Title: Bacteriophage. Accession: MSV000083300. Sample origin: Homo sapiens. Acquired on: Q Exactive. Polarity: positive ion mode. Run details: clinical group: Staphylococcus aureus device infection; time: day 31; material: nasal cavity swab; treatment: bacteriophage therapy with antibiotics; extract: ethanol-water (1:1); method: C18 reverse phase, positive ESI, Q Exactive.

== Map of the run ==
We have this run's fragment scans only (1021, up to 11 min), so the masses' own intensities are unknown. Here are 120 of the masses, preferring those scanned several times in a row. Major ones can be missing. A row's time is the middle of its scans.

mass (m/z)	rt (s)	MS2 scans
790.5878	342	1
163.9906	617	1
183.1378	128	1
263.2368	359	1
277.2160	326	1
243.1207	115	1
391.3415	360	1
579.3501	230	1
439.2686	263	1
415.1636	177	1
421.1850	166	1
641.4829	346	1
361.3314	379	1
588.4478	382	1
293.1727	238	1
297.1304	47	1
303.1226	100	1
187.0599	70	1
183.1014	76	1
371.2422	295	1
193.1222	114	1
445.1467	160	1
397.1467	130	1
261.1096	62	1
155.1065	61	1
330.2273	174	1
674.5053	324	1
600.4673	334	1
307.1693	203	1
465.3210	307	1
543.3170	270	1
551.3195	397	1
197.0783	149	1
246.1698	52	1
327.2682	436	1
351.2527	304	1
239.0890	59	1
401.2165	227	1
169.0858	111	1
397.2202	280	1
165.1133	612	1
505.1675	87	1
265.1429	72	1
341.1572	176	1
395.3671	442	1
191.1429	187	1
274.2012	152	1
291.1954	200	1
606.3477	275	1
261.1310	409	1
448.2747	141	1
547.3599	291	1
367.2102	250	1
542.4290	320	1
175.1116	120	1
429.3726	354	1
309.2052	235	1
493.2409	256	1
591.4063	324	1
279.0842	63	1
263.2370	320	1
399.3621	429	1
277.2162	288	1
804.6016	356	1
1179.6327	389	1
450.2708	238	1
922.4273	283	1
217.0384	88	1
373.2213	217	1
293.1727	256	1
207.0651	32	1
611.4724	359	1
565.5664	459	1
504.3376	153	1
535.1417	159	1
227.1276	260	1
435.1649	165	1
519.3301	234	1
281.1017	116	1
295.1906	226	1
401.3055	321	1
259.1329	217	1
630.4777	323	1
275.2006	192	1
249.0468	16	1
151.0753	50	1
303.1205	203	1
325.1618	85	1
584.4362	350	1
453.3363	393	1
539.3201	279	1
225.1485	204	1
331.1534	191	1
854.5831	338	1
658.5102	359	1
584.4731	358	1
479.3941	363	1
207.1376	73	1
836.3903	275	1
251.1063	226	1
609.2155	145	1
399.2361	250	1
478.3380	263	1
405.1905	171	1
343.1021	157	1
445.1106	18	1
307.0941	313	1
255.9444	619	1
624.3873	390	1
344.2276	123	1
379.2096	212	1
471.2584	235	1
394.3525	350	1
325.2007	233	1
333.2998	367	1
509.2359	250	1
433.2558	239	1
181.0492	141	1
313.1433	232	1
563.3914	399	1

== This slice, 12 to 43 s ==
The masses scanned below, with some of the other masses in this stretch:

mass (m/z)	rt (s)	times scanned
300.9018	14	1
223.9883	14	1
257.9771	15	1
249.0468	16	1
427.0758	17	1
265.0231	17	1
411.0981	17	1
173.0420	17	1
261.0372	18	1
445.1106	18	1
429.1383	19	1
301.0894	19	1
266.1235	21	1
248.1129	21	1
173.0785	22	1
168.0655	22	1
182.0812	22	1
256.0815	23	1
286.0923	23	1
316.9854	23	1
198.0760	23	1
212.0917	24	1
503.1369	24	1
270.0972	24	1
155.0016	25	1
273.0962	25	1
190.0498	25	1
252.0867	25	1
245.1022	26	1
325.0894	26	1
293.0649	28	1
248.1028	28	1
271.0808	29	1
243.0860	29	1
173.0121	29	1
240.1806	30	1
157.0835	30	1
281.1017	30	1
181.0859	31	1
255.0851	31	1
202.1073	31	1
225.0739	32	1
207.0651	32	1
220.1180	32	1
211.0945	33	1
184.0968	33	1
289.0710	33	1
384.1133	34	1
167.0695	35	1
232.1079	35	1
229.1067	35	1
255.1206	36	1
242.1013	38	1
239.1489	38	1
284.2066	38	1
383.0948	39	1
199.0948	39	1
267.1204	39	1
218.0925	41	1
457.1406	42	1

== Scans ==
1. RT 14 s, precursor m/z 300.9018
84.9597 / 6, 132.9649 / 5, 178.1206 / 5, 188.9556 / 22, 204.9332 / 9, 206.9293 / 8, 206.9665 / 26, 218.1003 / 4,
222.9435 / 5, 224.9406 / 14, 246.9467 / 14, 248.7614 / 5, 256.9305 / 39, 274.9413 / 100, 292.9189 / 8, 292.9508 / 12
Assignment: Reads as inorganic or metal-containing ion. (p = 0.65)

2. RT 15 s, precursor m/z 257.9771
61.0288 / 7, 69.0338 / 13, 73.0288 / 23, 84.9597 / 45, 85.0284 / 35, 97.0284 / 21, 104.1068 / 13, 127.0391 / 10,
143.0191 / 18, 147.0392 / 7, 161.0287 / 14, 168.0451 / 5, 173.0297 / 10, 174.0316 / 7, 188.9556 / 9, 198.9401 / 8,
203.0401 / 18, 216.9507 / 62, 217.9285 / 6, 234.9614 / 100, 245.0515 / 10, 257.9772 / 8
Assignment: Reads as inorganic or metal-containing ion. This scan alone may not settle the call. (p = 0.78)

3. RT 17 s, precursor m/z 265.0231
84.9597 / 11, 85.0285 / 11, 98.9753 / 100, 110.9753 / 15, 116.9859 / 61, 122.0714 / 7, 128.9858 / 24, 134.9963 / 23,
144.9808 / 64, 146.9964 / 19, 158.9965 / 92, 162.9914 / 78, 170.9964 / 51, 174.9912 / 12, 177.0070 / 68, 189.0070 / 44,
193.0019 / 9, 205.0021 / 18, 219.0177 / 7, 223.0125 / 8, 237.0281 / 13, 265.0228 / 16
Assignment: Likely calcium adduct ion: CaC7H13O8+. (p = 0.92)

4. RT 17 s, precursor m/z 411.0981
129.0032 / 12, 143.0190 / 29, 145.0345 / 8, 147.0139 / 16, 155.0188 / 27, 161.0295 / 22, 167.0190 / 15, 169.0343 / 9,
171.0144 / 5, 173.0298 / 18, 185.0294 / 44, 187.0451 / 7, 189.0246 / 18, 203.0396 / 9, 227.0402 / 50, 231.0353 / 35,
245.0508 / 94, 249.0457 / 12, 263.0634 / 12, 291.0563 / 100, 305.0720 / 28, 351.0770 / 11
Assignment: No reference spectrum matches. Ranked ion formulas (unconfirmed): C19H20N2NaO5S+ 0.14. Precursor loses C2H4O2 to 351.0770, C6H10O5 to 249.0457, C6H12O6 to 231.0353.

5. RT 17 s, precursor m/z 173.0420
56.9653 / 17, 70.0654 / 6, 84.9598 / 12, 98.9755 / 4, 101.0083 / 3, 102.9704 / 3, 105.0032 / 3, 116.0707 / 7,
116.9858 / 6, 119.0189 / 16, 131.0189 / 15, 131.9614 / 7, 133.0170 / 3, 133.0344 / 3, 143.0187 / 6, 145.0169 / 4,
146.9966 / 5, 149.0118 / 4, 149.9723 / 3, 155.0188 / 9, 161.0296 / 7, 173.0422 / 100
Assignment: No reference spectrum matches. No formula scored well.

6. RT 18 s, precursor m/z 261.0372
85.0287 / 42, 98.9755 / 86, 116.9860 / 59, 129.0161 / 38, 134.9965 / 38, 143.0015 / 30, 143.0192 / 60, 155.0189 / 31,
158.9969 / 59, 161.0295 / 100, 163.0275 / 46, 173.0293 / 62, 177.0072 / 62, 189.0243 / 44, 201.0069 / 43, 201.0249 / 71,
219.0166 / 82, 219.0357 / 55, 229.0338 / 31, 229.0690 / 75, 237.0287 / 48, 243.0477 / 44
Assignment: Best ion formula, uncertain: C11H10NaO6+. Another ion of the same compound would help confirm this. Much of the strong signal is not assigned to this ion.

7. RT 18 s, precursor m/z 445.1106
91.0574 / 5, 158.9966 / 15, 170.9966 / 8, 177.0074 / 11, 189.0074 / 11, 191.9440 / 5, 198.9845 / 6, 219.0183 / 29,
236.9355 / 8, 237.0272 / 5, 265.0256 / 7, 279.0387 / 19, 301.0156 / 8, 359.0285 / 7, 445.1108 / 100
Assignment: Reads as metal adduct ion. (p = 0.57)

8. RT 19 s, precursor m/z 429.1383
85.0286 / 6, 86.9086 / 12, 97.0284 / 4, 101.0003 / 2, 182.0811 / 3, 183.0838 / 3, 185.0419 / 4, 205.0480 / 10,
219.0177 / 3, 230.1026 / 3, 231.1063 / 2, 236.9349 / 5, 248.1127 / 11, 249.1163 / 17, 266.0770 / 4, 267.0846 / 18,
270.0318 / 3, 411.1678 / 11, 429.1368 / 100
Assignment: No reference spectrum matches. No formula scored well. Precursor loses C6H10O5 to 267.0846. Fragments with one fitting formula: 97.0284 C5H5O2+, 85.0286 C4H5O2+.

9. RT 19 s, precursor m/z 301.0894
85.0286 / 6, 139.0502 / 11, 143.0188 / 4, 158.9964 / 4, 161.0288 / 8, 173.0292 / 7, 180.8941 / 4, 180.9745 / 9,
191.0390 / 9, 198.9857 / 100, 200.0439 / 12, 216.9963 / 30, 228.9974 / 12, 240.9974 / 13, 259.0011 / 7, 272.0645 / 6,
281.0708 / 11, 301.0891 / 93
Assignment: Best ion formula, uncertain: C11H18NaO8+. Another ion of the same compound would help confirm this. (p = 0.53).
Peak assignments:
  85.0286 = C4H5O2+
  198.9857 = C5H4NaO7+
  216.9963 = C5H6NaO8+
  301.0891 = C11H18NaO8+ (precursor)

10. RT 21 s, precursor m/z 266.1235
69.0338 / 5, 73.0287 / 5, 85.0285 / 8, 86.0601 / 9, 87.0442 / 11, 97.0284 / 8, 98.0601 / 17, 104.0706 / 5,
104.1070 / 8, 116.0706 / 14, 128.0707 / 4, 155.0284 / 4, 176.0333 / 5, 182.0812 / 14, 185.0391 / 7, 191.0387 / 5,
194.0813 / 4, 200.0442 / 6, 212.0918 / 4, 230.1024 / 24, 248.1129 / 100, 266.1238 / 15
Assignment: Ion C10H20NO7+, likely [M+H]+ of C10H19NO7; structure open. (p = 0.97). Likely class: Carboxylic acids and derivatives.
Peak assignments:
  69.0338 = C4H5O+
  73.0287 = C3H5O2+
  85.0285 = C4H5O2+
  86.0601 = C4H8NO+
  87.0442 = C4H7O2+
  97.0284 = C5H5O2+
  98.0601 = C5H8NO+
  104.0706 = C4H10NO2+
  104.1070 = C5H14NO+
  116.0706 = C5H10NO2+
  128.0707 = C6H10NO2+
  182.0812 = C9H12NO3+
  194.0813 = C10H12NO3+
  212.0918 = C10H14NO4+
  230.1024 = C10H16NO5+
  248.1129 = C10H18NO6+
  266.1238 = C10H20NO7+ (precursor)
Ranked candidates for C10H19NO7 [M+H]+:
  0.30 1-[(3-carboxypropyl)amino]-1-deoxy-fructofuranose, O=C(O)CCCNCC1(O)OC(CO)C(O)C1O
  0.09 O=C(O)CCCNCC1(O)OCC(O)C(O)C1O
  0.06 O=C(O)CCCNC1C(O)OC(CO)C(O)C1O
  0.04 O=C(O)CCCNCC(=O)C(O)C(O)C(O)CO
  0.03 O=C(O)CCCNCC1OC(O)(CO)C(O)C1O
  0.48 not listed

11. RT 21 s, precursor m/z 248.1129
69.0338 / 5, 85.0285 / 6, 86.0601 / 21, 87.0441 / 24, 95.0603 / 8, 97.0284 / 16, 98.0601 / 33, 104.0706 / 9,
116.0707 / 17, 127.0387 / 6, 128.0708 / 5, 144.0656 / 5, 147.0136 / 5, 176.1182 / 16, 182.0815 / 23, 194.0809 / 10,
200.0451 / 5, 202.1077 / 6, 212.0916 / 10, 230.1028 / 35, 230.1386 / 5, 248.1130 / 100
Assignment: Appears at about the same time as scan 10, and together they fit one molecule, C10H19NO7, as [M+H]+ there and [M+H-H2O]+ here. The ion is then C10H18NO6+.
Peak assignments:
  69.0338 = C4H5O+
  85.0285 = C4H5O2+
  86.0601 = C4H8NO+
  87.0441 = C4H7O2+
  97.0284 = C5H5O2+
  98.0601 = C5H8NO+
  104.0706 = C4H10NO2+
  116.0707 = C5H10NO2+
  127.0387 = C6H7O3+
  128.0708 = C6H10NO2+
  144.0656 = C6H10NO3+
  182.0815 = C9H12NO3+
  194.0809 = C10H12NO3+
  202.1077 = C9H16NO4+
  212.0916 = C10H14NO4+
  230.1028 = C10H16NO5+
  248.1130 = C10H18NO6+ (precursor)

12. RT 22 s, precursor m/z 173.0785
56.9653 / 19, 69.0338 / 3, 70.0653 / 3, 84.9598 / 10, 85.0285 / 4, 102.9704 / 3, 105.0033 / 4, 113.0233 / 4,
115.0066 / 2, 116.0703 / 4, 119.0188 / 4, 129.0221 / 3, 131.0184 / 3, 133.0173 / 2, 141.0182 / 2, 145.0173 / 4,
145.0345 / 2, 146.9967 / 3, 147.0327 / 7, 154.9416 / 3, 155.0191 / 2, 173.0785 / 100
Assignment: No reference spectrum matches. No formula scored well. Fragments with one fitting formula: 116.0703 C5H10NO2+, 113.0233 C5H5O3+, 70.0653 C4H8N+.

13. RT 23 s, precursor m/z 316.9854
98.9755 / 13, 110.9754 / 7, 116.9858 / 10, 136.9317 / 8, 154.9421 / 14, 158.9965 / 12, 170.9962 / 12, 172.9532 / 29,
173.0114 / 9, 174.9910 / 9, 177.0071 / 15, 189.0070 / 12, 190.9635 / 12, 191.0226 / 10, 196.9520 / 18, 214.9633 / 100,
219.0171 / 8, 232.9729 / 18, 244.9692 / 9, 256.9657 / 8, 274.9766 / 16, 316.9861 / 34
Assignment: Reads as inorganic or metal-containing ion. (p = 0.80)

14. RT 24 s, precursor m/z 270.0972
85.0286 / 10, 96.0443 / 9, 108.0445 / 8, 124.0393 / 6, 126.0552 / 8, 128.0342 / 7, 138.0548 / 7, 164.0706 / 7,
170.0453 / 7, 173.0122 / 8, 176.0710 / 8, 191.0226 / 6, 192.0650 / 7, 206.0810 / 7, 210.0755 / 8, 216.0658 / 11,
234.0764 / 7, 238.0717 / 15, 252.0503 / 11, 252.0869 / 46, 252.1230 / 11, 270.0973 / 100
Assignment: The ion is C12H16NO6+. (p = 0.99).
Peak assignments:
  85.0286 = C4H5O2+
  96.0443 = C5H6NO+
  108.0445 = C6H6NO+
  124.0393 = C6H6NO2+
  126.0552 = C6H8NO2+
  128.0342 = C5H6NO3+
  138.0548 = C7H8NO2+
  164.0706 = C9H10NO2+
  170.0453 = C7H8NO4+
  176.0710 = C10H10NO2+
  192.0650 = C10H10NO3+
  206.0810 = C11H12NO3+
  210.0755 = C10H12NO4+
  216.0658 = C12H10NO3+
  234.0764 = C12H12NO4+
  238.0717 = C11H12NO5+
  252.0869 = C12H14NO5+
  270.0973 = C12H16NO6+ (precursor)

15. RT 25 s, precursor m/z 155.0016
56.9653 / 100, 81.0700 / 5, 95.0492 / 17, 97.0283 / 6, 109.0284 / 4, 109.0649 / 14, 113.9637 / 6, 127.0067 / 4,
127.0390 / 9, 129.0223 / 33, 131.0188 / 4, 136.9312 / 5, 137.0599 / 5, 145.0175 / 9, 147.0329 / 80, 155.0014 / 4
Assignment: Likely calcium adduct ion: CaC5H7O3+. (p = 0.52)

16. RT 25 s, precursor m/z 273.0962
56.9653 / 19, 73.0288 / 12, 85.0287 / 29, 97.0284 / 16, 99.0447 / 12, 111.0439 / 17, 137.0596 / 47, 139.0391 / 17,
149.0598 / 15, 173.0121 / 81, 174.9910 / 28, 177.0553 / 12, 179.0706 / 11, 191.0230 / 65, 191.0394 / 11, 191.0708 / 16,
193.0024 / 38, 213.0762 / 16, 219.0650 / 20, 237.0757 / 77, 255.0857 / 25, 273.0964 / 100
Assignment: Likely calcium adduct ion: CaC6H21N2O7+. (p = 0.55)

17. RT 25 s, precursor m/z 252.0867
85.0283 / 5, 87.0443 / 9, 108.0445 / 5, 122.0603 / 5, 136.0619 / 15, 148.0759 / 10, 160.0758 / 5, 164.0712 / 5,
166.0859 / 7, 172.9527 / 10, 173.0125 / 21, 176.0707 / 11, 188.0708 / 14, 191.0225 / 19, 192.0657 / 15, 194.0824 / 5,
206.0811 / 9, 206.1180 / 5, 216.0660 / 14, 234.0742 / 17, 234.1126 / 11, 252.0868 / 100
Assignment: Best ion formula, uncertain: C12H14NO5+. (p = 0.63).
Peak assignments:
  85.0283 = C4H5O2+
  87.0443 = C4H7O2+
  108.0445 = C6H6NO+
  122.0603 = C7H8NO+
  148.0759 = C9H10NO+
  160.0758 = C10H10NO+
  164.0712 = C9H10NO2+
  166.0859 = C9H12NO2+
  176.0707 = C10H10NO2+
  188.0708 = C11H10NO2+
  192.0657 = C10H10NO3+
  206.0811 = C11H12NO3+
  216.0660 = C12H10NO3+
  252.0868 = C12H14NO5+ (precursor)

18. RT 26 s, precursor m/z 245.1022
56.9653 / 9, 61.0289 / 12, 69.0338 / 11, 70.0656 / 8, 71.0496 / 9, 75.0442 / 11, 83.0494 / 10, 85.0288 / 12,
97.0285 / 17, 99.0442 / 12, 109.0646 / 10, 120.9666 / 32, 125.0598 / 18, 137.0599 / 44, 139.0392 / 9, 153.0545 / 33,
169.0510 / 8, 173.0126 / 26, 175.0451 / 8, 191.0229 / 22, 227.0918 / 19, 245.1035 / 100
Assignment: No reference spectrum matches. No formula scored well. Precursor loses H2O to 227.0918, C6H10O4 to 99.0442, C6H10O5 to 83.0494. Fragments with one fitting formula: 169.0510 C9H5N4+, 153.0545 C8H9O3+, 139.0392 C7H7O3+, 137.0599 C8H9O2+, 125.0598 C7H9O2+, 109.0646 C7H9O+, 99.0442 C5H7O2+, 97.0285 C5H5O2+, 85.0288 C4H5O2+, 83.0494 C5H7O+, 75.0442 C3H7O2+, 71.0496 C4H7O+, 70.0656 C4H8N+, 69.0338 C4H5O+.

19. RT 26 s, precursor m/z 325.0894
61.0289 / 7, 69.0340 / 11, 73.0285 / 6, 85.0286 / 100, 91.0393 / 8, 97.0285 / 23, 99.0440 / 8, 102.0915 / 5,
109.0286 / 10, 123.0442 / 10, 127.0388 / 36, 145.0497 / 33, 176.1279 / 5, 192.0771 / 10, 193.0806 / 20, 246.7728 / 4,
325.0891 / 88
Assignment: Best ion formula, uncertain: C13H18NaO8+. Another ion of the same compound would help confirm this. (p = 0.74).
Peak assignments:
  61.0289 = C2H5O2+
  69.0340 = C4H5O+
  73.0285 = C3H5O2+
  85.0286 = C4H5O2+
  91.0393 = C3H7O3+
  97.0285 = C5H5O2+
  99.0440 = C5H7O2+
  109.0286 = C6H5O2+
  123.0442 = C7H7O2+
  127.0388 = C6H7O3+
  145.0497 = C6H9O4+
  325.0891 = C13H18NaO8+ (precursor)

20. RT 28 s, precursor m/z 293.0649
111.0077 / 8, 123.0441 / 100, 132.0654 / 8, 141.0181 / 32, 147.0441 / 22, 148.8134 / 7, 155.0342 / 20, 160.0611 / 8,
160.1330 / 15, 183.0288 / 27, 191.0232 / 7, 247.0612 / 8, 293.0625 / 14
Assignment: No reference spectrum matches. No formula scored well. Fragments with one fitting formula: 155.0342 C7H7O4+, 141.0181 C6H5O4+, 132.0654 C5H10NO3+, 123.0441 C7H7O2+, 111.0077 C5H3O3+.

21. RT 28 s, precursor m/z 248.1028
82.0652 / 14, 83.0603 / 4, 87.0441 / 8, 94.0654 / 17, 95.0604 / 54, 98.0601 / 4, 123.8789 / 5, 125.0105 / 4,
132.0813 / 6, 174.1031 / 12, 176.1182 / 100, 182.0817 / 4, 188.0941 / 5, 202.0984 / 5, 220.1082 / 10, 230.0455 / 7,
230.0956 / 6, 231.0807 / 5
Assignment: The ion is C12H14N3O3+. (p = 0.98). Likely class: Carboxylic acids and derivatives.
Peak assignments:
  82.0652 = C5H8N+
  83.0603 = C4H7N2+
  87.0441 = C4H7O2+
  94.0654 = C6H8N+
  95.0604 = C5H7N2+
  98.0601 = C5H8NO+
  132.0813 = C9H10N+
  174.1031 = C10H12N3+
  176.1182 = C10H14N3+
  182.0817 = C9H12NO3+
  202.0984 = C11H12N3O+
  220.1082 = C11H14N3O2+

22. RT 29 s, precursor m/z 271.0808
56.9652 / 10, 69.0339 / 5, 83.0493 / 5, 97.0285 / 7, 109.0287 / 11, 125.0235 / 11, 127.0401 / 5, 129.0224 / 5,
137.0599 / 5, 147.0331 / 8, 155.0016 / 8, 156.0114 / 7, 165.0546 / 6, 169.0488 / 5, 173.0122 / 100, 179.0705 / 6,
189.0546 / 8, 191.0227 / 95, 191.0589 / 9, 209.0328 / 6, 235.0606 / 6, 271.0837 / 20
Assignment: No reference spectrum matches. No formula scored well. Precursor loses C6H10O4 to 125.0235, C6H10O5 to 109.0287. Fragments with one fitting formula: 137.0599 C8H9O2+, 125.0235 C6H5O3+, 109.0287 C6H5O2+, 97.0285 C5H5O2+, 83.0493 C5H7O+, 69.0339 C4H5O+.

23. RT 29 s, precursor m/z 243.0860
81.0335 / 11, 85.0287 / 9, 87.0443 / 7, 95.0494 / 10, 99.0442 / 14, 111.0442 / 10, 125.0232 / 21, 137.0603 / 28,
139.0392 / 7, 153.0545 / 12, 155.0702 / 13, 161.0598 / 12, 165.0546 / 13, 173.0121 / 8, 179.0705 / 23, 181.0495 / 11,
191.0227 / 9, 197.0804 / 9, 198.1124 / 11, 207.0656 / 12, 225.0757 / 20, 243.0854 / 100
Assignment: Ion C11H15O6+, likely [M+H]+ of C11H14O6; structure open. (p = 0.80).
Peak assignments:
  81.0335 = C5H5O+
  85.0287 = C4H5O2+
  87.0443 = C4H7O2+
  95.0494 = C6H7O+
  99.0442 = C5H7O2+
  111.0442 = C6H7O2+
  125.0232 = C6H5O3+
  137.0603 = C8H9O2+
  139.0392 = C7H7O3+
  153.0545 = C8H9O3+
  155.0702 = C8H11O3+
  161.0598 = C10H9O2+
  165.0546 = C9H9O3+
  179.0705 = C10H11O3+
  181.0495 = C9H9O4+
  197.0804 = C10H13O4+
  207.0656 = C11H11O4+
  225.0757 = C11H13O5+
  243.0854 = C11H15O6+ (precursor)

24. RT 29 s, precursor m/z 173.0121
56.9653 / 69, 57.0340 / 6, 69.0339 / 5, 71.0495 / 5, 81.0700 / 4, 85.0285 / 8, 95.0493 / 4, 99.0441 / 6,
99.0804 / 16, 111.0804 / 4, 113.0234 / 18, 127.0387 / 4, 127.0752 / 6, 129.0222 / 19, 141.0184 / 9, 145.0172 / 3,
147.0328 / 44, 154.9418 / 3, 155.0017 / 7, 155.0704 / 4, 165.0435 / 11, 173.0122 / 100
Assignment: Likely calcium adduct ion: CaC5H9O4+. (p = 0.53)

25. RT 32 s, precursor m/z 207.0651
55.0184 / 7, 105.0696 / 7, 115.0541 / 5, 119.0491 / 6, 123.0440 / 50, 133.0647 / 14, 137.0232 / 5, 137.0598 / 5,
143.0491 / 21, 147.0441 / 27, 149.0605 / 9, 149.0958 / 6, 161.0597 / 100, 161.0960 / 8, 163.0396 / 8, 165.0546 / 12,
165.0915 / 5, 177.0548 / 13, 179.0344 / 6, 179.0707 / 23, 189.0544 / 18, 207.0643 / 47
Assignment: Comes out with scan 23, and the two masses fit one molecule, C11H14O6, as [M+H]+ there and [M+H-2H2O]+ here. So this ion is probably C11H11O4+.
Peak assignments:
  55.0184 = C3H3O+
  105.0696 = C8H9+
  115.0541 = C9H7+
  119.0491 = C8H7O+
  123.0440 = C7H7O2+
  133.0647 = C9H9O+
  137.0232 = C7H5O3+
  137.0598 = C8H9O2+
  143.0491 = C10H7O+
  147.0441 = C9H7O2+
  149.0605 = C9H9O2+
  161.0597 = C10H9O2+
  163.0396 = C9H7O3+
  165.0546 = C9H9O3+
  177.0548 = C10H9O3+
  179.0344 = C9H7O4+
  179.0707 = C10H11O3+
  189.0544 = C11H9O3+
  207.0643 = C11H11O4+ (precursor)

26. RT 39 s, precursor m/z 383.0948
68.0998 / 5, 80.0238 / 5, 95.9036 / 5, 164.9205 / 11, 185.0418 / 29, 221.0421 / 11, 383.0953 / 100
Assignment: Ion C15H20NaO10+, likely [M+Na]+ of C15H20O10; structure open. (p = 0.95).
Peak assignments:
  185.0418 = C6H10NaO5+
  221.0421 = C9H10NaO5+
  383.0953 = C15H20NaO10+ (precursor)

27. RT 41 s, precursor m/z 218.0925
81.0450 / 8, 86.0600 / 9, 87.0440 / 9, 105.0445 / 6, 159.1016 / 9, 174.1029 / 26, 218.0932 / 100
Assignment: Ion C11H12N3O2+, likely [M+H]+ of C11H11N3O2; structure open. (p = 0.73).
Peak assignments:
  81.0450 = C4H5N2+
  86.0600 = C4H8NO+
  87.0440 = C4H7O2+
  105.0445 = C6H5N2+
  174.1029 = C10H12N3+
  218.0932 = C11H12N3O2+ (precursor)

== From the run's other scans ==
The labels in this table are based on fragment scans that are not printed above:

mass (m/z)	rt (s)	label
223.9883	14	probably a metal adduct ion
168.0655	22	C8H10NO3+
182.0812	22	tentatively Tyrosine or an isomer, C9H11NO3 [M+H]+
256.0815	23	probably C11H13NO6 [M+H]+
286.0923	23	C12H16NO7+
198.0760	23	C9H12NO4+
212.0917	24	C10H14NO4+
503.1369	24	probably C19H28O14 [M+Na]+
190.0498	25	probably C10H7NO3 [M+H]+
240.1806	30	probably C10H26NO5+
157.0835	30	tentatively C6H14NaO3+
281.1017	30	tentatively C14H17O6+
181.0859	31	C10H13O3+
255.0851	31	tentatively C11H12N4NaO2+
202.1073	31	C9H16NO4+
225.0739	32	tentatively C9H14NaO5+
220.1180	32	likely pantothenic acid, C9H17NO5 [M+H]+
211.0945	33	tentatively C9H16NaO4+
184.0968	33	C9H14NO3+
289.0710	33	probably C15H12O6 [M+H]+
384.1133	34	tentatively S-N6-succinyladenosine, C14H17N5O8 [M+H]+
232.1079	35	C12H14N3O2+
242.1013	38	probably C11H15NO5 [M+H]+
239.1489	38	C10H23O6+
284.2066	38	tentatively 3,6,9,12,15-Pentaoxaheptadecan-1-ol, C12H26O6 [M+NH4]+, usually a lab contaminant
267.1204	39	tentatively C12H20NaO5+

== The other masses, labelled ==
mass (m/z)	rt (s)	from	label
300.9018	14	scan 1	probably an inorganic or metal-containing ion
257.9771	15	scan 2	probably an inorganic or metal-containing ion
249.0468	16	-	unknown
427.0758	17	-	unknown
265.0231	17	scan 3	probably a calcium adduct ion
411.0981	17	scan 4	unknown
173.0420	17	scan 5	unknown
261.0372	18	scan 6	tentatively C11H10NaO6+ (the spectrum may be mixed)
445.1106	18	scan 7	probably a metal adduct ion
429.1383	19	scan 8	unknown
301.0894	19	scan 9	tentatively C11H18NaO8+
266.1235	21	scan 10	probably C10H19NO7 [M+H]+
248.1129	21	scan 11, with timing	probably [M+H-H2O]+ of the molecule that gives 266.1235 (C10H19NO7)
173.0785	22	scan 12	unknown
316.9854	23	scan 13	probably an inorganic or metal-containing ion
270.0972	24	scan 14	C12H16NO6+
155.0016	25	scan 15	probably a calcium adduct ion
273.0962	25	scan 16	probably a calcium adduct ion
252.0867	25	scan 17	tentatively C12H14NO5+
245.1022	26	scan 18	unknown
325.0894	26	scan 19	tentatively C13H18NaO8+
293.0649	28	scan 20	unknown
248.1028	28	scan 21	C12H14N3O3+
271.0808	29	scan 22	unknown
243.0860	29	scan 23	probably C11H14O6 [M+H]+
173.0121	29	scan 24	probably a calcium adduct ion
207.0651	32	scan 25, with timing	probably [M+H-2H2O]+ of the molecule that gives 243.0860 (C11H14O6)
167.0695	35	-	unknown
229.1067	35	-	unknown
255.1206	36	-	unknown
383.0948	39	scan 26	probably C15H20O10 [M+Na]+
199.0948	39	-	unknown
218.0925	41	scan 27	probably C11H11N3O2 [M+H]+
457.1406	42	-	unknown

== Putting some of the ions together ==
- At 21 s, 2 masses probably come from one molecule, C10H19NO7: 266.1235 [M+H]+ and 248.1129 [M+H-H2O]+.
- At 29 s, 2 masses probably come from one molecule, C11H14O6: 243.0860 [M+H]+ and 207.0651 [M+H-2H2O]+.